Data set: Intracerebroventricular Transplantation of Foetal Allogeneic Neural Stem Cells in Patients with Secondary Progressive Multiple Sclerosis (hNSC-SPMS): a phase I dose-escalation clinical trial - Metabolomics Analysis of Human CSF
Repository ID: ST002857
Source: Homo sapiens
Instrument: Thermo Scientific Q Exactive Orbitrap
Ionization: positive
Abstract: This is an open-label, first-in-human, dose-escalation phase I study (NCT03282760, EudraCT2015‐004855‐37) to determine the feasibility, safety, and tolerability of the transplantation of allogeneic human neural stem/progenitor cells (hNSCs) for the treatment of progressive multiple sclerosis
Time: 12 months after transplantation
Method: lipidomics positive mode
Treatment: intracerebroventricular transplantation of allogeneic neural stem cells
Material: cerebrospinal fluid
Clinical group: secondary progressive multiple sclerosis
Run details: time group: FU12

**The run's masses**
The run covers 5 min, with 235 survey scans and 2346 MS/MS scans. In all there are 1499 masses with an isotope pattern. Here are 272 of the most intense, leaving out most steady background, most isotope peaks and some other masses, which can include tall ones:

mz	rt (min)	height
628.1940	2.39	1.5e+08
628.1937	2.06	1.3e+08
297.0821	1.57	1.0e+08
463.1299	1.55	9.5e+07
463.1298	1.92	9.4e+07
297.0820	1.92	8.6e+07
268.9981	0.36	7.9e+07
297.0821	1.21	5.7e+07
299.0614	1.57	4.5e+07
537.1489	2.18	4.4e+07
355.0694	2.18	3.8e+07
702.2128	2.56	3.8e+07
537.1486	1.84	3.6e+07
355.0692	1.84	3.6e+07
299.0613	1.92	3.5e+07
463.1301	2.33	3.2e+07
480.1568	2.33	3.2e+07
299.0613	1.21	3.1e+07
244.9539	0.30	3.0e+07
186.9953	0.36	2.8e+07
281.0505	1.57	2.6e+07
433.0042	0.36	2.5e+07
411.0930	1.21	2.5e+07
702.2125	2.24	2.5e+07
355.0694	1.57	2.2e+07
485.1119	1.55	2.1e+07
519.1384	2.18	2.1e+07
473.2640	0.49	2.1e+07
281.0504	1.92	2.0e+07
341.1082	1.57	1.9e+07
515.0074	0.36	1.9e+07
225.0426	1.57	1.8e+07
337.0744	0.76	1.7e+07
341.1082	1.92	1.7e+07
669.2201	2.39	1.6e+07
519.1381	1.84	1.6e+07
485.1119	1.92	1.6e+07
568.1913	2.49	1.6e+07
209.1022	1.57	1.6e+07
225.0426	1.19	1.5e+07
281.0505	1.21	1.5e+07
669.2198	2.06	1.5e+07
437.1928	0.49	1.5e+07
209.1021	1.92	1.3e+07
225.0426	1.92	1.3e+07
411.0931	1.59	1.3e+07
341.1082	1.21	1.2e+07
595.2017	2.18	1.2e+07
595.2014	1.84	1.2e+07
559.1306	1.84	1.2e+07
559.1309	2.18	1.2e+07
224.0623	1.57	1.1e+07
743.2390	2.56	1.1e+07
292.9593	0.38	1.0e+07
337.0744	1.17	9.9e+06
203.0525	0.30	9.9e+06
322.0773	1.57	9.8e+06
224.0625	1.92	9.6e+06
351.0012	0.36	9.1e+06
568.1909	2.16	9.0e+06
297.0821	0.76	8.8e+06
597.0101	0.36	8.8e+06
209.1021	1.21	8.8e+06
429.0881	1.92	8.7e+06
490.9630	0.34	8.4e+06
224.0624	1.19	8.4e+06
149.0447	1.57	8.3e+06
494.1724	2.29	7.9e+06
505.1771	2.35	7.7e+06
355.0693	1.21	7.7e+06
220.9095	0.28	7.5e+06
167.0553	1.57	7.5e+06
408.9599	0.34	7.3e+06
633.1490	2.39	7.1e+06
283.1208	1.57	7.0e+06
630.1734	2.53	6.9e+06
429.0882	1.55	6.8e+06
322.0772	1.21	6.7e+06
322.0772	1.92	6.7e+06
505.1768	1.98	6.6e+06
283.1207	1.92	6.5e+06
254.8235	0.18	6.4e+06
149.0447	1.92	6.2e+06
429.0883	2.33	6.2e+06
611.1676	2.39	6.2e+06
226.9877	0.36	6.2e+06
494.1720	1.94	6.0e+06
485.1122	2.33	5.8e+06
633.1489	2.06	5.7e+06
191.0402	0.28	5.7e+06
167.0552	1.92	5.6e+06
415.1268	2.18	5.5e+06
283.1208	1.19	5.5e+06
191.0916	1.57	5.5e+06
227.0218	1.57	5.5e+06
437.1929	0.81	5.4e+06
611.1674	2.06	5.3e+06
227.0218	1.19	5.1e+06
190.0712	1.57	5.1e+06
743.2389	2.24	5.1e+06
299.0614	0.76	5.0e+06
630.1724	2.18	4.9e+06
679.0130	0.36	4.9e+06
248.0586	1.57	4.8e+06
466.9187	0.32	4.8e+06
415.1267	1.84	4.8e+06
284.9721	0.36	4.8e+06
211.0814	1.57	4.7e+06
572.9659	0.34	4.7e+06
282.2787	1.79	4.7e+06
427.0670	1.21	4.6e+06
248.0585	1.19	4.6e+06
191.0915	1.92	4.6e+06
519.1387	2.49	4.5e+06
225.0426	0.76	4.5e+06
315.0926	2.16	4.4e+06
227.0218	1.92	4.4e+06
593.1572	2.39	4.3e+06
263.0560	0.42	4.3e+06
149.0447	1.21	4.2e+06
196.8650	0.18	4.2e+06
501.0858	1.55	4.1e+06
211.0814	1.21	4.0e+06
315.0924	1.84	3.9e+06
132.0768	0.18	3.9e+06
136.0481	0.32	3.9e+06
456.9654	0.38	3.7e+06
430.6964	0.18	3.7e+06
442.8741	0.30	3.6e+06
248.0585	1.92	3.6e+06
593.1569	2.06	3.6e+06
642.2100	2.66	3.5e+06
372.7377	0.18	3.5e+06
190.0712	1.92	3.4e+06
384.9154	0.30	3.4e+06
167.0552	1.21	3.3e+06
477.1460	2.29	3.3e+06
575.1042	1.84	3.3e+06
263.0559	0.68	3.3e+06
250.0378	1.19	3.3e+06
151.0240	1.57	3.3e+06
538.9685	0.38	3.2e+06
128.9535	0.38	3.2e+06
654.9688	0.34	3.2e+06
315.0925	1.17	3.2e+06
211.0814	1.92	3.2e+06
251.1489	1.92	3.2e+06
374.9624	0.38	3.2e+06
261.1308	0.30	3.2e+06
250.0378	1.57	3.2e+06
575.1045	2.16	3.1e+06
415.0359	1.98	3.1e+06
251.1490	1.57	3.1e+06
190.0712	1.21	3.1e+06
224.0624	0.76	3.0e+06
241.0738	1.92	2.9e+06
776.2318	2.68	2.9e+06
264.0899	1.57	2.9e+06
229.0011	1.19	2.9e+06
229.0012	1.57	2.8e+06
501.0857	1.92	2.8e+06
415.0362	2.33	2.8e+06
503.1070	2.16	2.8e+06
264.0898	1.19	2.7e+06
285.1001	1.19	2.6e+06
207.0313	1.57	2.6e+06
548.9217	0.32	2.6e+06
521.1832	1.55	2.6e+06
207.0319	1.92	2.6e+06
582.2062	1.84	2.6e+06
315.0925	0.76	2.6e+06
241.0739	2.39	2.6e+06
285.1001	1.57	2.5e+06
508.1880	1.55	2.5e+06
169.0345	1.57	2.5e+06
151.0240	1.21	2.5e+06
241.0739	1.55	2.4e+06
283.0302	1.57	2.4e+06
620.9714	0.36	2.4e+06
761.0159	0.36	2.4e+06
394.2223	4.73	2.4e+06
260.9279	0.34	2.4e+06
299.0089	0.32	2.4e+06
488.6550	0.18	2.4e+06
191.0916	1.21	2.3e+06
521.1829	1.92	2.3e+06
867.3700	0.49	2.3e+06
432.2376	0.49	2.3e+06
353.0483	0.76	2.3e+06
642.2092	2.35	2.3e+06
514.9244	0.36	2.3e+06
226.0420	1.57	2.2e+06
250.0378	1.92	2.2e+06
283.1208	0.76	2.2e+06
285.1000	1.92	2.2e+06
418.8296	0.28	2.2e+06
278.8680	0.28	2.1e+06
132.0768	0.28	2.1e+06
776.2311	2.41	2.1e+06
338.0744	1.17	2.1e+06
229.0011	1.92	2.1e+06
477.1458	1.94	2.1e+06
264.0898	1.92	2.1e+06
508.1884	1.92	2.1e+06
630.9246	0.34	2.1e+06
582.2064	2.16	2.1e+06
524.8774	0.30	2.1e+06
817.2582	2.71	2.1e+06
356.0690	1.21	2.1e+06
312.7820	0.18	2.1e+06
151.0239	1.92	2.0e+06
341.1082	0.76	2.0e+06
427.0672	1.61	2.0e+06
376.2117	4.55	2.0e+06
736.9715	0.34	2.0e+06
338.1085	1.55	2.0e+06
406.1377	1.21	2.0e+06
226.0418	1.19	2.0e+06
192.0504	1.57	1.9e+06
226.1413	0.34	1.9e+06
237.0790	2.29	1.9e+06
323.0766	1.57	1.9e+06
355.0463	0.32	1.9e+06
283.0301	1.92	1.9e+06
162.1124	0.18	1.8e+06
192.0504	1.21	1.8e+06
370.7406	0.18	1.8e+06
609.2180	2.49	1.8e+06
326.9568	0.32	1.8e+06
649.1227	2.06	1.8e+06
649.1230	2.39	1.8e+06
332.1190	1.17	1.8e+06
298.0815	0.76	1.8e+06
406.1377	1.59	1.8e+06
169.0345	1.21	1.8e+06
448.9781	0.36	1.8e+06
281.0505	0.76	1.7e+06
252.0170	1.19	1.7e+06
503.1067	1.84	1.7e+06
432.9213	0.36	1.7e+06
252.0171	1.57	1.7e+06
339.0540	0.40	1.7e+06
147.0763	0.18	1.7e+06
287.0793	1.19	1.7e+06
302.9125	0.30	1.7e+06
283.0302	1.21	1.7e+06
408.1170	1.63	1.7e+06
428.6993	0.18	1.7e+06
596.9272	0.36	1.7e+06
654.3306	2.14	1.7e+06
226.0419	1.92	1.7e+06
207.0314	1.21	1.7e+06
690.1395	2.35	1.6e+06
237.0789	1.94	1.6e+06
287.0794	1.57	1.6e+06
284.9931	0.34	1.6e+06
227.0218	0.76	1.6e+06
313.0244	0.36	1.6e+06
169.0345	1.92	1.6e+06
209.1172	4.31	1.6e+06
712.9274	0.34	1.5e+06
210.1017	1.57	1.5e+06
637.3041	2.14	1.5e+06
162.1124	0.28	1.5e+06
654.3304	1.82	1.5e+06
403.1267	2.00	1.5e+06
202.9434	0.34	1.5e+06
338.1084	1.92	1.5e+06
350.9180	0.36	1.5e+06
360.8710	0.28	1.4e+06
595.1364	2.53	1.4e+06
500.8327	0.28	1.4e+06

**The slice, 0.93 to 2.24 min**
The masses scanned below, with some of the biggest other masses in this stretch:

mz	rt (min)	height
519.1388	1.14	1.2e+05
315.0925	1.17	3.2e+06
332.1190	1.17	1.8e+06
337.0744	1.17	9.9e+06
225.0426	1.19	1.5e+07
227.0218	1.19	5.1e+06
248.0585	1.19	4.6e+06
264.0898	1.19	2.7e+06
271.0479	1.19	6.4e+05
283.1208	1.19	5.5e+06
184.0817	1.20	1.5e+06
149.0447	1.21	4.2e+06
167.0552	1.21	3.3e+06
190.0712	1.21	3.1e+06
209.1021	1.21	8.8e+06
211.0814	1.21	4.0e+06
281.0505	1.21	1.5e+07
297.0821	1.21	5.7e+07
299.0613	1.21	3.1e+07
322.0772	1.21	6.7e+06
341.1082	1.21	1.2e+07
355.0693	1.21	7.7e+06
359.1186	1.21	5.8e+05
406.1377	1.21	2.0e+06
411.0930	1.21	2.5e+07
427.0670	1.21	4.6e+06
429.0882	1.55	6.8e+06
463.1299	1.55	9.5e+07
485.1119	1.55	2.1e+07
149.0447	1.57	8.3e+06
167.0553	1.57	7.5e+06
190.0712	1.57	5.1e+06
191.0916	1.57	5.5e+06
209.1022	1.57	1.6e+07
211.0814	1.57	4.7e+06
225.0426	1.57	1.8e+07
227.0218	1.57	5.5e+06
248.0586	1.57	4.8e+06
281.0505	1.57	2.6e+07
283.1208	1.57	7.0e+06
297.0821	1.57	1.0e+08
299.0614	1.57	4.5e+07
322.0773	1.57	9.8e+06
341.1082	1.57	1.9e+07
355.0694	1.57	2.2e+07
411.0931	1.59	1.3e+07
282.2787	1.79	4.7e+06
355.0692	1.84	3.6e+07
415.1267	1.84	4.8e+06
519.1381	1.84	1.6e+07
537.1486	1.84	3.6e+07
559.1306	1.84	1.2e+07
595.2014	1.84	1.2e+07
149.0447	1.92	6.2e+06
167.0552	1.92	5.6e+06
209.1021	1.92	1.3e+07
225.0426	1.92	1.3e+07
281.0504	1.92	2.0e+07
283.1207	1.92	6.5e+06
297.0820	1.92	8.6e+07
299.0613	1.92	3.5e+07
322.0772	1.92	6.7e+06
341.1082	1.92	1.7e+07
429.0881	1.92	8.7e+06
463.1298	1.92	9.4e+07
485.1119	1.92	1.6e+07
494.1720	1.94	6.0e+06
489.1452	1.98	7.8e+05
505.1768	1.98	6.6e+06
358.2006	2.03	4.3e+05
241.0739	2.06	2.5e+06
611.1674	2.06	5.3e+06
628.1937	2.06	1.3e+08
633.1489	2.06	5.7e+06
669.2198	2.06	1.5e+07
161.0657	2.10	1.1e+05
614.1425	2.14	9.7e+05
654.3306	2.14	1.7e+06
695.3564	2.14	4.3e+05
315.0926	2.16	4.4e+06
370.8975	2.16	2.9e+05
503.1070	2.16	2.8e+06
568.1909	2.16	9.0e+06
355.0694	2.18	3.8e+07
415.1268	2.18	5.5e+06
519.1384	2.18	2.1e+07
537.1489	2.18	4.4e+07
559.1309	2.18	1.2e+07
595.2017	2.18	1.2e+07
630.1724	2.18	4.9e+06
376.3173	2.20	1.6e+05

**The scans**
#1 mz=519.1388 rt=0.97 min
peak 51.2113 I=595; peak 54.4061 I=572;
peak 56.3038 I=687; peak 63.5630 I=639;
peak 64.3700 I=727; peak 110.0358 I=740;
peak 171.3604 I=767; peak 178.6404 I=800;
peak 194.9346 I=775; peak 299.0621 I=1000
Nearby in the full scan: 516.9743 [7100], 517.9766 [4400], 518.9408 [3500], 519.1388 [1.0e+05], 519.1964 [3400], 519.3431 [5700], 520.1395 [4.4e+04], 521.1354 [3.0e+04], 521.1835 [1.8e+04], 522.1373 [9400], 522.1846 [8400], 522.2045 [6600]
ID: Reads as siloxane background ion. A better scan would help confirm this. (p = 0.93)

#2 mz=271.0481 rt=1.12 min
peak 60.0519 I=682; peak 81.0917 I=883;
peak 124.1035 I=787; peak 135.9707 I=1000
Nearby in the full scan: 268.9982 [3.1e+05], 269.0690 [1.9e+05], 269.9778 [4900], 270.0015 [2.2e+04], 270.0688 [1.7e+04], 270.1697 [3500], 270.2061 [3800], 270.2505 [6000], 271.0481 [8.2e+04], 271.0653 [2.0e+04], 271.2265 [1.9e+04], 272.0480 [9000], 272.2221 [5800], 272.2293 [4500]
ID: Tentative composition C11H12ClN2O4+. This ion alone may not settle the call. Some main peaks are unassigned, so the spectrum may be mixed.

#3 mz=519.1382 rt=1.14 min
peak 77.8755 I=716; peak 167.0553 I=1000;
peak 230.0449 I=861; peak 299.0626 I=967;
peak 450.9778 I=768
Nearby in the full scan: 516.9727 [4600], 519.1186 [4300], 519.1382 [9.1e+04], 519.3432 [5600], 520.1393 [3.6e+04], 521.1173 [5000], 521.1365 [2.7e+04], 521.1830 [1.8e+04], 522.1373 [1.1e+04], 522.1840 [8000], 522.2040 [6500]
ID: Reads as siloxane background ion. A better scan would help confirm this. (p = 0.93)

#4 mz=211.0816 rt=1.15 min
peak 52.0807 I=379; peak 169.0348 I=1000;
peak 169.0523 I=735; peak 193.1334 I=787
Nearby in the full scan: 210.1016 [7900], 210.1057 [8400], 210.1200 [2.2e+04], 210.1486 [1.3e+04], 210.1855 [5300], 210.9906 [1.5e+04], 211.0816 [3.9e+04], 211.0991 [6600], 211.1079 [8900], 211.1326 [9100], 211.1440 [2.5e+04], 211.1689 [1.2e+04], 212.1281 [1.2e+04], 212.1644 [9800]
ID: Tentative composition C7H15O7+. Some main peaks are unassigned, so the spectrum may be mixed. The spectrum may be mixed.

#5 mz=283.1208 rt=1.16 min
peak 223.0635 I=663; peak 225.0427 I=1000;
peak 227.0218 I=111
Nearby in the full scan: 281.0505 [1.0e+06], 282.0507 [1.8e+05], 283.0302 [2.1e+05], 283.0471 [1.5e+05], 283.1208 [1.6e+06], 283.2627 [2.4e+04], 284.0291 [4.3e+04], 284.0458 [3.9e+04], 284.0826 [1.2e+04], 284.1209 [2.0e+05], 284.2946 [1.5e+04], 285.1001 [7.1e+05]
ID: Reads as siloxane background ion. (p = 0.95)

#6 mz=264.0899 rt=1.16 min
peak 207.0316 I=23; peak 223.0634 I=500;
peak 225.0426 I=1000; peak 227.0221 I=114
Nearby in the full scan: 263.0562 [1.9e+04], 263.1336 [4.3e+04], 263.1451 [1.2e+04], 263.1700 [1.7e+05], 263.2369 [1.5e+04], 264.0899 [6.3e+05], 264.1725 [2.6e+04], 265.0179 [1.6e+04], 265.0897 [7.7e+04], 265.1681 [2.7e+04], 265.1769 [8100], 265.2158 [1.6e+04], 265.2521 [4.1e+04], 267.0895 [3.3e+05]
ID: Reads as siloxane background ion. (p = 0.95)

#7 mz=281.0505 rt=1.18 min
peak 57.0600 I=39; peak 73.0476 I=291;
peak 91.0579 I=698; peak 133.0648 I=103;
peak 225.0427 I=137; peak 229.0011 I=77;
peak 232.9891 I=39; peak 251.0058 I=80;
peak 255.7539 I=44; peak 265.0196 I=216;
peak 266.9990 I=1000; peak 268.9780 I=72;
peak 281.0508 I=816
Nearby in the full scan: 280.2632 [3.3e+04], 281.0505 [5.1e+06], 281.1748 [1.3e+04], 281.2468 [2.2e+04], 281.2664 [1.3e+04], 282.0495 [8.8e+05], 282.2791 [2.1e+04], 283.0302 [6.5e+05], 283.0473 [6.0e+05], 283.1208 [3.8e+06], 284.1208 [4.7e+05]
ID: Reads as siloxane background ion. (p = 0.95)

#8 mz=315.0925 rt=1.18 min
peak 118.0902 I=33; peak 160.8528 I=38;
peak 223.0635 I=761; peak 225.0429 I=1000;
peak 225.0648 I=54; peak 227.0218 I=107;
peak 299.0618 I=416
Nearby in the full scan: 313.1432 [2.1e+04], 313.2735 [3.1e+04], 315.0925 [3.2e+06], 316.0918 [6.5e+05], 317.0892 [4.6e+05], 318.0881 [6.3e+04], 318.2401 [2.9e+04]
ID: Reads as siloxane background ion. (p = 0.95)

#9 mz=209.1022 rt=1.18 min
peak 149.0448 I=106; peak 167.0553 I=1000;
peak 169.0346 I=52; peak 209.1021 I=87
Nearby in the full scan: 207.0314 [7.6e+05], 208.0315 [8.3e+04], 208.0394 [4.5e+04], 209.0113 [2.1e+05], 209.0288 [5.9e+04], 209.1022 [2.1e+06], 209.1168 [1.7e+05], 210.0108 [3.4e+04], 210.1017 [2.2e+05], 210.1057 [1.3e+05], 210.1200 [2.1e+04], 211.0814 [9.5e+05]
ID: Tentative composition C8H17O6+. (p = 0.56).
Peaks: 149.0448 C5H9O5+ loss of C3H8O | 167.0553 C5H11O6+ loss of C3H6 | 209.1021 C8H17O6+ precursor
Chance of each structure for C8H16O6 [M+H]+: 19% propan-2-yl (2S,3R,4R)-2,3,4,5-tetrahydroxypentanoate, CC(C)OC(=O)C(O)C(O)C(O)CO | 81% other

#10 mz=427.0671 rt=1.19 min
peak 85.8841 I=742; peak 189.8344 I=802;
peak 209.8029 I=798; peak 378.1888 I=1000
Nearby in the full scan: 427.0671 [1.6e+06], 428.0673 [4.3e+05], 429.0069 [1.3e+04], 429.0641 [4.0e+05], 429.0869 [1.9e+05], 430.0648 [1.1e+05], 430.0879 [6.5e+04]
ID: Reads as inorganic or metal-containing ion. (p = 0.65)

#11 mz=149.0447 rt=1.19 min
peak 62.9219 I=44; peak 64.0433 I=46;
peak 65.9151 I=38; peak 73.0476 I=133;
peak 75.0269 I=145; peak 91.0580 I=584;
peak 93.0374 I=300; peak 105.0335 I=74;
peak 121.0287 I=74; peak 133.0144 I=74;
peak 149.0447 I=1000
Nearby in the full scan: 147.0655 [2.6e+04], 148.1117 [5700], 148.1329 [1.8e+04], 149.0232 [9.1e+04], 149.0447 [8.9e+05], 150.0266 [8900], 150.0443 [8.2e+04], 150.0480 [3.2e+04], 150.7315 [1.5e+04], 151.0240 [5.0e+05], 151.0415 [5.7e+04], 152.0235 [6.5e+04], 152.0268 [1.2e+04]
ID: Comes out with scan 9, whose fragments include this mass, so it may be a piece broken off in the ion source. Going by this scan only: Ion formula C5H9O5+; adduct and structure open. This ion alone may not settle the call.

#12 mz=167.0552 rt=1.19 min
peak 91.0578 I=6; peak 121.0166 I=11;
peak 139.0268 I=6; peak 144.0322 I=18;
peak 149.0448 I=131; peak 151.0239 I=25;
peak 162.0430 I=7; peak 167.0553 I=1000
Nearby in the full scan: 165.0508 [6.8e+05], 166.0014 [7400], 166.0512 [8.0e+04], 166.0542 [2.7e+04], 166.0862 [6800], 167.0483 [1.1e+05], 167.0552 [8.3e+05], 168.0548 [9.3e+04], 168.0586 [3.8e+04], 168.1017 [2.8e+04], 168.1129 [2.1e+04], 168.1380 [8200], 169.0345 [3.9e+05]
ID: Elutes with scan 9, which has this ion among its fragments, so it may be a piece formed before the scan. Without that clue: [M+H]+ of C5H10O6; best candidate, uncertain: Xylonic acid, O=C(O)C(O)C(O)C(O)CO. (p = 0.70).
Peaks: 149.0448 C5H9O5+ loss of H2O | 151.0239 C4H7O6+ loss of CH4 | 167.0553 C5H11O6+ precursor
Chance of each structure for C5H10O6 [M+H]+: 70% Xylonic acid, O=C(O)C(O)C(O)C(O)CO | 30% other

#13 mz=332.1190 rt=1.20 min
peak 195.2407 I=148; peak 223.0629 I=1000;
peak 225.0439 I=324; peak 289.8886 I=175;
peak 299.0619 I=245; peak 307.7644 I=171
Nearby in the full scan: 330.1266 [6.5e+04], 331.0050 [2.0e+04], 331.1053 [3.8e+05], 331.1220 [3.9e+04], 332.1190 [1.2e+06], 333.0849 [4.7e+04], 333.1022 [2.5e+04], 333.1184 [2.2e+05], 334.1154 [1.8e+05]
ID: Reads as siloxane background ion. (p = 0.95)

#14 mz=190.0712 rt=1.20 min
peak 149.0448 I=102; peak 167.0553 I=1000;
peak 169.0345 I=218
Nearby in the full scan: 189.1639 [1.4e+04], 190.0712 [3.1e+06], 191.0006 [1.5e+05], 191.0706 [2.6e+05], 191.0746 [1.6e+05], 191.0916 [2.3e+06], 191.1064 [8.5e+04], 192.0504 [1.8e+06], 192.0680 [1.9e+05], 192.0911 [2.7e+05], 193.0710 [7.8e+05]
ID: Reads as siloxane background ion. (p = 0.95)

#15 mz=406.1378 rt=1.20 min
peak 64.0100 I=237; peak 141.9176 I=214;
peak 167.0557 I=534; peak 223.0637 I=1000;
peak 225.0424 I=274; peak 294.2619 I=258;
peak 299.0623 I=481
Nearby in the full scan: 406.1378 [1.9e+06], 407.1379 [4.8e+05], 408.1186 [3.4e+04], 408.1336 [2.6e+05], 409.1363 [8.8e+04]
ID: Reads as siloxane background ion. (p = 0.95)

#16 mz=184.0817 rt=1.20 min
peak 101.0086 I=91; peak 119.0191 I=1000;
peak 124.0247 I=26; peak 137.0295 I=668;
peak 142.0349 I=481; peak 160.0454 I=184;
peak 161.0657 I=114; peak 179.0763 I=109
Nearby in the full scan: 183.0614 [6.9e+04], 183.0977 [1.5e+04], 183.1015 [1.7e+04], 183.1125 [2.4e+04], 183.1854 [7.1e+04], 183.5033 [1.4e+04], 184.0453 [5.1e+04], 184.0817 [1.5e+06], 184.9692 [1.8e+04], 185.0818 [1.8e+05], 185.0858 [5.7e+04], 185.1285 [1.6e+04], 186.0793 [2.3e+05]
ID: Reads as magnesium adduct ion (MgC7H14NO3+). (p = 0.67)

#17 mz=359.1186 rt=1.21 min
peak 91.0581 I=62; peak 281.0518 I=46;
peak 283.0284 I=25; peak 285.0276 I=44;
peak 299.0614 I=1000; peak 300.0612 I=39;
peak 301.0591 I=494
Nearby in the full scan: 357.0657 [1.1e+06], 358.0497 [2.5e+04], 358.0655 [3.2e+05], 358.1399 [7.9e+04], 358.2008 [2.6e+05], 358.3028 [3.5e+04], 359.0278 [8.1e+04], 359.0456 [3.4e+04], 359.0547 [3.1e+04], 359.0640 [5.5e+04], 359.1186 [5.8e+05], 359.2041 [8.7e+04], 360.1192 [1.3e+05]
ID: Reads as siloxane background ion. (p = 0.95)

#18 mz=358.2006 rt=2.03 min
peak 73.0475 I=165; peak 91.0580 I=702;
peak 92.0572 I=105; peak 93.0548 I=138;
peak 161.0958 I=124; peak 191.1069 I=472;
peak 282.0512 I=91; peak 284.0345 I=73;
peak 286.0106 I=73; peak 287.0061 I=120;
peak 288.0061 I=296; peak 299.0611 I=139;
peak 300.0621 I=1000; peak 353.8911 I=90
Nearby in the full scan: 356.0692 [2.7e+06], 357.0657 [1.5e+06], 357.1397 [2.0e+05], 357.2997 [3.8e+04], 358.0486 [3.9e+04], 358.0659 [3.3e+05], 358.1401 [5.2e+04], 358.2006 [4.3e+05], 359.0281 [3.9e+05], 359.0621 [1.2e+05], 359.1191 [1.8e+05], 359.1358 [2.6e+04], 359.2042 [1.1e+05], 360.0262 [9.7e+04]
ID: Ion formula C21H28NO4+; adduct and structure open. Some main peaks are unassigned, so the spectrum may be mixed.

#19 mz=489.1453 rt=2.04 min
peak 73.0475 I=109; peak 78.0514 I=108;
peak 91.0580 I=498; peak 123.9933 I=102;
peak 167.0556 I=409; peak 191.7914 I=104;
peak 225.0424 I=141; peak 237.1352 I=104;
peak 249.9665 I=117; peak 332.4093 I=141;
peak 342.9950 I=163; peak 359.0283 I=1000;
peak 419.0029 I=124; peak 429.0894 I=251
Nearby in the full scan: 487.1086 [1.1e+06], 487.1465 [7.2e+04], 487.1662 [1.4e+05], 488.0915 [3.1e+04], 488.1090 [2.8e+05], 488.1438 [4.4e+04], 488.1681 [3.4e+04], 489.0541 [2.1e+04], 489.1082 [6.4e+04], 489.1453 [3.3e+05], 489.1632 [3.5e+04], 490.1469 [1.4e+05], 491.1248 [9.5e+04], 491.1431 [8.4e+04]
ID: Reads as siloxane background ion. (p = 0.95)

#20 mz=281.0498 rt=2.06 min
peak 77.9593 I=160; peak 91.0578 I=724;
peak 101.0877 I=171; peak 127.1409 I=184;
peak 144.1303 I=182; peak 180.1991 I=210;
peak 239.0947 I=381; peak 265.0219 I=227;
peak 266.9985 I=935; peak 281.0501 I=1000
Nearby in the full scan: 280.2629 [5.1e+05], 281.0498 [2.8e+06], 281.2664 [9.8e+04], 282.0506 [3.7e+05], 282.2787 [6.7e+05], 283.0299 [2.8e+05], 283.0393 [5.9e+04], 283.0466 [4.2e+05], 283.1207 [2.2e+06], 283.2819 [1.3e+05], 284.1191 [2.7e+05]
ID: Reads as siloxane background ion. (p = 0.95)

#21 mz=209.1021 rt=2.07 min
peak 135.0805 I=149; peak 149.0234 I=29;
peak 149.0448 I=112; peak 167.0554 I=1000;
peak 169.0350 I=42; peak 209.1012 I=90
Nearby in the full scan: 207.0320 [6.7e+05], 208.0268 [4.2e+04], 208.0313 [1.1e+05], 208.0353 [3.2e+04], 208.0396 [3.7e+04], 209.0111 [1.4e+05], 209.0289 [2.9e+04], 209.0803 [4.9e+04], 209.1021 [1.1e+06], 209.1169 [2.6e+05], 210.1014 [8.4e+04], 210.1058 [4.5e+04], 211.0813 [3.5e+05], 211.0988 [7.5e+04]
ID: Tentative composition C8H17O6+. (p = 0.56).
Peaks: 149.0448 C5H9O5+ loss of C3H8O | 167.0554 C5H11O6+ loss of C3H6 | 209.1012 C8H17O6+ precursor
Chance of each structure for C8H16O6 [M+H]+: 19% propan-2-yl (2S,3R,4R)-2,3,4,5-tetrahydroxypentanoate, CC(C)OC(=O)C(O)C(O)C(O)CO | 81% other

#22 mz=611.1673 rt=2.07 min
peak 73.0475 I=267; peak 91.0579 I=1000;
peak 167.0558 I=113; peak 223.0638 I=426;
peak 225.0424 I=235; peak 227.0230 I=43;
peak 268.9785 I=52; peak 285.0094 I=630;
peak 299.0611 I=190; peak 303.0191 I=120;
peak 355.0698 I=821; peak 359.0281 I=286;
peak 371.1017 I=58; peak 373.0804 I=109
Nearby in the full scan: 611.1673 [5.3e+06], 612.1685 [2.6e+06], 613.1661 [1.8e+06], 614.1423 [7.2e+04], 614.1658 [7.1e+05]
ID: Reads as siloxane background ion. (p = 0.95)

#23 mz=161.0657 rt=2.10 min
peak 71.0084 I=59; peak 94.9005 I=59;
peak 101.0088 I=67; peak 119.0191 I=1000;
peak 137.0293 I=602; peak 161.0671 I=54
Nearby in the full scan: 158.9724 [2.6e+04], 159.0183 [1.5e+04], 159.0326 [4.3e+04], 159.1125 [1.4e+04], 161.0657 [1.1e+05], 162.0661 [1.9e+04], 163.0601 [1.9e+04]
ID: Reads as magnesium adduct ion (MgC5H13O4+). (p = 0.81)

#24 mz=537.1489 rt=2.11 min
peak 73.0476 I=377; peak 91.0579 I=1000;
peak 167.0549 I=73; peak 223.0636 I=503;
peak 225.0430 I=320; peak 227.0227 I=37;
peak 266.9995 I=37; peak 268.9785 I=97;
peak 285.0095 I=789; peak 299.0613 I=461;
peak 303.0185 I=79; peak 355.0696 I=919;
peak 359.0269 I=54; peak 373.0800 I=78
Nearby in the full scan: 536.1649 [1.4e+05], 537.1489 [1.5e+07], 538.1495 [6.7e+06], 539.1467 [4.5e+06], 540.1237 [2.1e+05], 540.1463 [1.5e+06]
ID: Reads as siloxane background ion. (p = 0.95)

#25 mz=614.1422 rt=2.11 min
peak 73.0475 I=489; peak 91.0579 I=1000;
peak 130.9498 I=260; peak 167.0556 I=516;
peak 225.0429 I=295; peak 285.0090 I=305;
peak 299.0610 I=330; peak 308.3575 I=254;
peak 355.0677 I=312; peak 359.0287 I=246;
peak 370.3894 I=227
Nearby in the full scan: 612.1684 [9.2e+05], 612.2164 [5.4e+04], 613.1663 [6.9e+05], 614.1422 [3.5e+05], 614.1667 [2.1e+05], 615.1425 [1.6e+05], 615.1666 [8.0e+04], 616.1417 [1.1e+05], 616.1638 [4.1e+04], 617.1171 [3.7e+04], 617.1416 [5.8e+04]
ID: Reads as siloxane background ion. (p = 0.95)

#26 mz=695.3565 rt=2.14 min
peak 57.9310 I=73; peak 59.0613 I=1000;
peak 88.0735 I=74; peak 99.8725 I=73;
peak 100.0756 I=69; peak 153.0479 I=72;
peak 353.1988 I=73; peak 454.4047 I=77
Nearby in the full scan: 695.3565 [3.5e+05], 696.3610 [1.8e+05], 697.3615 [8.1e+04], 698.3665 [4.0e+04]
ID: Tentative composition C35H57N2O8P2+. This ion alone may not settle the call. (p = 0.70).
Peaks: 59.0613 C2H7N2+ | 100.0756 C5H10NO+ | 353.1988 C18H30N2O3P+ | 454.4047 C31H52NO+

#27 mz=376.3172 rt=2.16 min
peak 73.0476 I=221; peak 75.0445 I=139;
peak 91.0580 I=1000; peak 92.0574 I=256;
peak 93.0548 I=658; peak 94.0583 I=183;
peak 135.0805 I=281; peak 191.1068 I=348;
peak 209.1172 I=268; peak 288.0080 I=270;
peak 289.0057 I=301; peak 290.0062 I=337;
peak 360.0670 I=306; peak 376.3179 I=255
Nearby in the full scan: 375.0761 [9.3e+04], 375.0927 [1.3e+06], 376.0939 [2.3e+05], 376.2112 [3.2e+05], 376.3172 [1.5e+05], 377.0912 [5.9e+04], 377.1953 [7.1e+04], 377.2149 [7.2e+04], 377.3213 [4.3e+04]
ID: Tentative composition C22H43NNaO2+. This ion alone may not settle the call. Some main peaks are unassigned, so the spectrum may be mixed. The spectrum may be mixed.

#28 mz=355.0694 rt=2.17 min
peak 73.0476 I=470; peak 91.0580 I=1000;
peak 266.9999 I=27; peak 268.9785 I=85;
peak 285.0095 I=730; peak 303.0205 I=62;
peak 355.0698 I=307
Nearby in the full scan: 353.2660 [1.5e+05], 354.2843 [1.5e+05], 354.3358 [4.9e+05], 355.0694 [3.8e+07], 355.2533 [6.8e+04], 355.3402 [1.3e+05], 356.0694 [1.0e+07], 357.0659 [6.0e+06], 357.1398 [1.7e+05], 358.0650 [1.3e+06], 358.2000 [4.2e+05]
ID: Reads as siloxane background ion. (p = 0.95)

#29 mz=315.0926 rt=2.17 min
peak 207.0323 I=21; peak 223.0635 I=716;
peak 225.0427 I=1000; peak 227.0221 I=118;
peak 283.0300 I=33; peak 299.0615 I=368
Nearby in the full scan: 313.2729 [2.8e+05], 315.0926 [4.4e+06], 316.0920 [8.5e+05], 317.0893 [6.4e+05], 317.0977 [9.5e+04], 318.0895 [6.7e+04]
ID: Reads as siloxane background ion. (p = 0.95)

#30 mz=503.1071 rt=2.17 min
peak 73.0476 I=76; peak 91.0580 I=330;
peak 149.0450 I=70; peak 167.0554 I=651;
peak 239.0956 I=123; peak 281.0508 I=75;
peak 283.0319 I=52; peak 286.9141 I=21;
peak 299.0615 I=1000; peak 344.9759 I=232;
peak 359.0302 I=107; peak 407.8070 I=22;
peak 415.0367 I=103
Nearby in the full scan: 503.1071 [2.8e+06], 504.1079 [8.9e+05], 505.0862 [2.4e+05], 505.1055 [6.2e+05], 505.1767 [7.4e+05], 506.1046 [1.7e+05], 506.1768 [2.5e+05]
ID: Reads as siloxane background ion. (p = 0.95)

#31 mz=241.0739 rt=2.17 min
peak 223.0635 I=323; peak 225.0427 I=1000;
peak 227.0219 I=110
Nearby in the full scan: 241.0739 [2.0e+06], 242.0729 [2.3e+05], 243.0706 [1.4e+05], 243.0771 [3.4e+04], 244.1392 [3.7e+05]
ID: Reads as siloxane background ion. (p = 0.95)

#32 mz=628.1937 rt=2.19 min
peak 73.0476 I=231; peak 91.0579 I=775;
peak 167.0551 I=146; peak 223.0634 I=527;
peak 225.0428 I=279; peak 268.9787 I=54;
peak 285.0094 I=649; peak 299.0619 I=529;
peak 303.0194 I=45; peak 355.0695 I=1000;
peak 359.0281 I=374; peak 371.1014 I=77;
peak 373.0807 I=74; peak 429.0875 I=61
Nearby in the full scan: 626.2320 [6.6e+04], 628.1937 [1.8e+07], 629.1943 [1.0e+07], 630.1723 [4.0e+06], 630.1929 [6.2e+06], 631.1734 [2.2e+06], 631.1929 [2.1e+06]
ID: Reads as siloxane background ion. (p = 0.95)

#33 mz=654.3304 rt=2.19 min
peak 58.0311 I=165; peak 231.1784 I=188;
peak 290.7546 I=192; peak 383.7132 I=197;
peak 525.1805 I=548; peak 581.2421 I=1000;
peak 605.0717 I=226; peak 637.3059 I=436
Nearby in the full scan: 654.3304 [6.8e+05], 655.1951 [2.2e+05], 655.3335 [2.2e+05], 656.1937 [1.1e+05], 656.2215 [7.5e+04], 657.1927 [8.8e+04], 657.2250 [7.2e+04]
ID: Tentative composition C33H54NO8P2+. (p = 0.58).
Peaks: 525.1805 C25H35O8P2+ | 581.2421 C29H43O8P2+ loss of C4H11N | 637.3059 C33H51O8P2+ loss of NH3
Chance of each structure for C33H50O8P2 [M+NH4]+: 33% CC(C)(C)c1ccc(OP2(=O)OCC3(CO2)COP(=O)(Oc2ccc(C(C)(C)C)cc2C(C)(C)C)OC3)c(C(C)(C)C)c1 | 67% other

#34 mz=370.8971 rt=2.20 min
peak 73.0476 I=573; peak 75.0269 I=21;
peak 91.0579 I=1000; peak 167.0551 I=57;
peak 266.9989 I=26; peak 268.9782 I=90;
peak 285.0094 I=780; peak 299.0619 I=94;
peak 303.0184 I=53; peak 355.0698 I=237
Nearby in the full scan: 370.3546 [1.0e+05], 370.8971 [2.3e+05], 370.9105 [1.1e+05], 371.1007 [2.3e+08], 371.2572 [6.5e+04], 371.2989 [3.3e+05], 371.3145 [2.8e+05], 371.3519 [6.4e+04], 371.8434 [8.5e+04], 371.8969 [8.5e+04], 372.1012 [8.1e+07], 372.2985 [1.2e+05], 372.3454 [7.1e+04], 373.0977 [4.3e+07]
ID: Reads as siloxane background ion. (p = 0.95) The spectrum may be mixed.

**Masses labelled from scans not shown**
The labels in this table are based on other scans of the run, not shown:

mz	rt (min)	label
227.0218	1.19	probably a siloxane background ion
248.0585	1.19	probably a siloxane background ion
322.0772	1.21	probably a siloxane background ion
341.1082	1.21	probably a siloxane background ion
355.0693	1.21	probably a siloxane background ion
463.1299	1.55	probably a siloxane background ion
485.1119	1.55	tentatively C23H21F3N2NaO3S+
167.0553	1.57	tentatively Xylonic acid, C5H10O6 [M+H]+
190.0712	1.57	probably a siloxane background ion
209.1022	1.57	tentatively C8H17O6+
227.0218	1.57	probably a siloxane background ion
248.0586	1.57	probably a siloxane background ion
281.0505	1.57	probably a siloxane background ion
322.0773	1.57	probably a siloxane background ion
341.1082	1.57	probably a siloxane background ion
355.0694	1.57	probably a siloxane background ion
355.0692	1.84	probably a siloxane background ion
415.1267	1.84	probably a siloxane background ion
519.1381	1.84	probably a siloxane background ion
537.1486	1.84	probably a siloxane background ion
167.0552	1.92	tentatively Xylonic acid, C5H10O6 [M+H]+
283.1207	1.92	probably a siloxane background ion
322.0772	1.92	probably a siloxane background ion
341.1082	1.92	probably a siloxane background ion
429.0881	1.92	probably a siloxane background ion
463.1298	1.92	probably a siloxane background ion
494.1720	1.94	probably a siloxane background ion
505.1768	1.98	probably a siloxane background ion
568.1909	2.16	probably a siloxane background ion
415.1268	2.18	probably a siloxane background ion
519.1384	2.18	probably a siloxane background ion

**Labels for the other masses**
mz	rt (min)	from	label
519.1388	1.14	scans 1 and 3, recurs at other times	probably a siloxane background ion (perhaps background, or a peak's tail)
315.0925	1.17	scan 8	probably a siloxane background ion
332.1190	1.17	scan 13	probably a siloxane background ion
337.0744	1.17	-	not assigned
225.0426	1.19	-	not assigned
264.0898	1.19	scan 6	probably a siloxane background ion
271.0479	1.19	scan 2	tentatively C11H12ClN2O4+ (the spectrum may be mixed)
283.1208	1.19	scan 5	probably a siloxane background ion
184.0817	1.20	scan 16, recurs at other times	probably a magnesium adduct ion (perhaps background, or a peak's tail)
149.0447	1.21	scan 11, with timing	C5H9O5+, probably an in-source fragment of the molecule that gives 167.0552 (tentatively Xylonic acid)
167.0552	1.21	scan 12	tentatively Xylonic acid, C5H10O6 [M+H]+
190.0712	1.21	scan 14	probably a siloxane background ion
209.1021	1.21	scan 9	tentatively C8H17O6+
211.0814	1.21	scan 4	tentatively C7H15O7+ (the spectrum may be mixed)
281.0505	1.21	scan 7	probably a siloxane background ion
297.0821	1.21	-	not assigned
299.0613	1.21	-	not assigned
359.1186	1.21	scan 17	probably a siloxane background ion
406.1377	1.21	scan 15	probably a siloxane background ion
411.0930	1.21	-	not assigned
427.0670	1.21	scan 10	probably an inorganic or metal-containing ion
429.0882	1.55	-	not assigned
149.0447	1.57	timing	probably [M+H-H2O]+ of the molecule that gives 167.0553 (tentatively Xylonic acid)
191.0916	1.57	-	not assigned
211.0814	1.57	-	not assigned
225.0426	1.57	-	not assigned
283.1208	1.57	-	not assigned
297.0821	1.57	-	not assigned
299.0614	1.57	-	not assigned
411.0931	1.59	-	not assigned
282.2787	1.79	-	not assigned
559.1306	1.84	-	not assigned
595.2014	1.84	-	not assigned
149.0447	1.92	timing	probably [M+H-H2O]+ of the molecule that gives 167.0552 (tentatively Xylonic acid)
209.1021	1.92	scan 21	tentatively C8H17O6+
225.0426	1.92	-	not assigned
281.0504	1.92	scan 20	probably a siloxane background ion
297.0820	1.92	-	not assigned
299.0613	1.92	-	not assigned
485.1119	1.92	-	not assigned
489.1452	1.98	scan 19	probably a siloxane background ion
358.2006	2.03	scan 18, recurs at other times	probably C21H28NO4+ (the spectrum may be mixed) (perhaps background, or a peak's tail)
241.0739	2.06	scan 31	probably a siloxane background ion
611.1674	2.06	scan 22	probably a siloxane background ion
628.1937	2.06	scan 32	probably a siloxane background ion
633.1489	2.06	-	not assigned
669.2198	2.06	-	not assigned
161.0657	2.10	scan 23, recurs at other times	probably a magnesium adduct ion (perhaps background, or a peak's tail)
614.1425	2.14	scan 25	probably a siloxane background ion
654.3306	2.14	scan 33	tentatively C33H54NO8P2+
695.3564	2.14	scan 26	tentatively C35H57N2O8P2+
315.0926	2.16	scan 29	probably a siloxane background ion
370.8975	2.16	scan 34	probably a siloxane background ion
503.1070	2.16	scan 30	probably a siloxane background ion
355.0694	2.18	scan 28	probably a siloxane background ion
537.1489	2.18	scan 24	probably a siloxane background ion
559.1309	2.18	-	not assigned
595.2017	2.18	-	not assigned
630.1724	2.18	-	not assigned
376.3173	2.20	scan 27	tentatively C22H43NNaO2+ (the spectrum may be mixed)

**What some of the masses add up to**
- At 1.21 min, 2 masses probably come from one molecule, tentatively Xylonic acid (C5H10O6): 167.0552 [M+H]+ and 149.0447 fragment.
- At 1.57 min, 2 masses probably come from one molecule, tentatively Xylonic acid (C5H10O6): 167.0553 [M+H]+ and 149.0447 [M+H-H2O]+.
- At 1.92 min, 2 masses probably come from one molecule, tentatively Xylonic acid (C5H10O6): 167.0552 [M+H]+ and 149.0447 [M+H-H2O]+.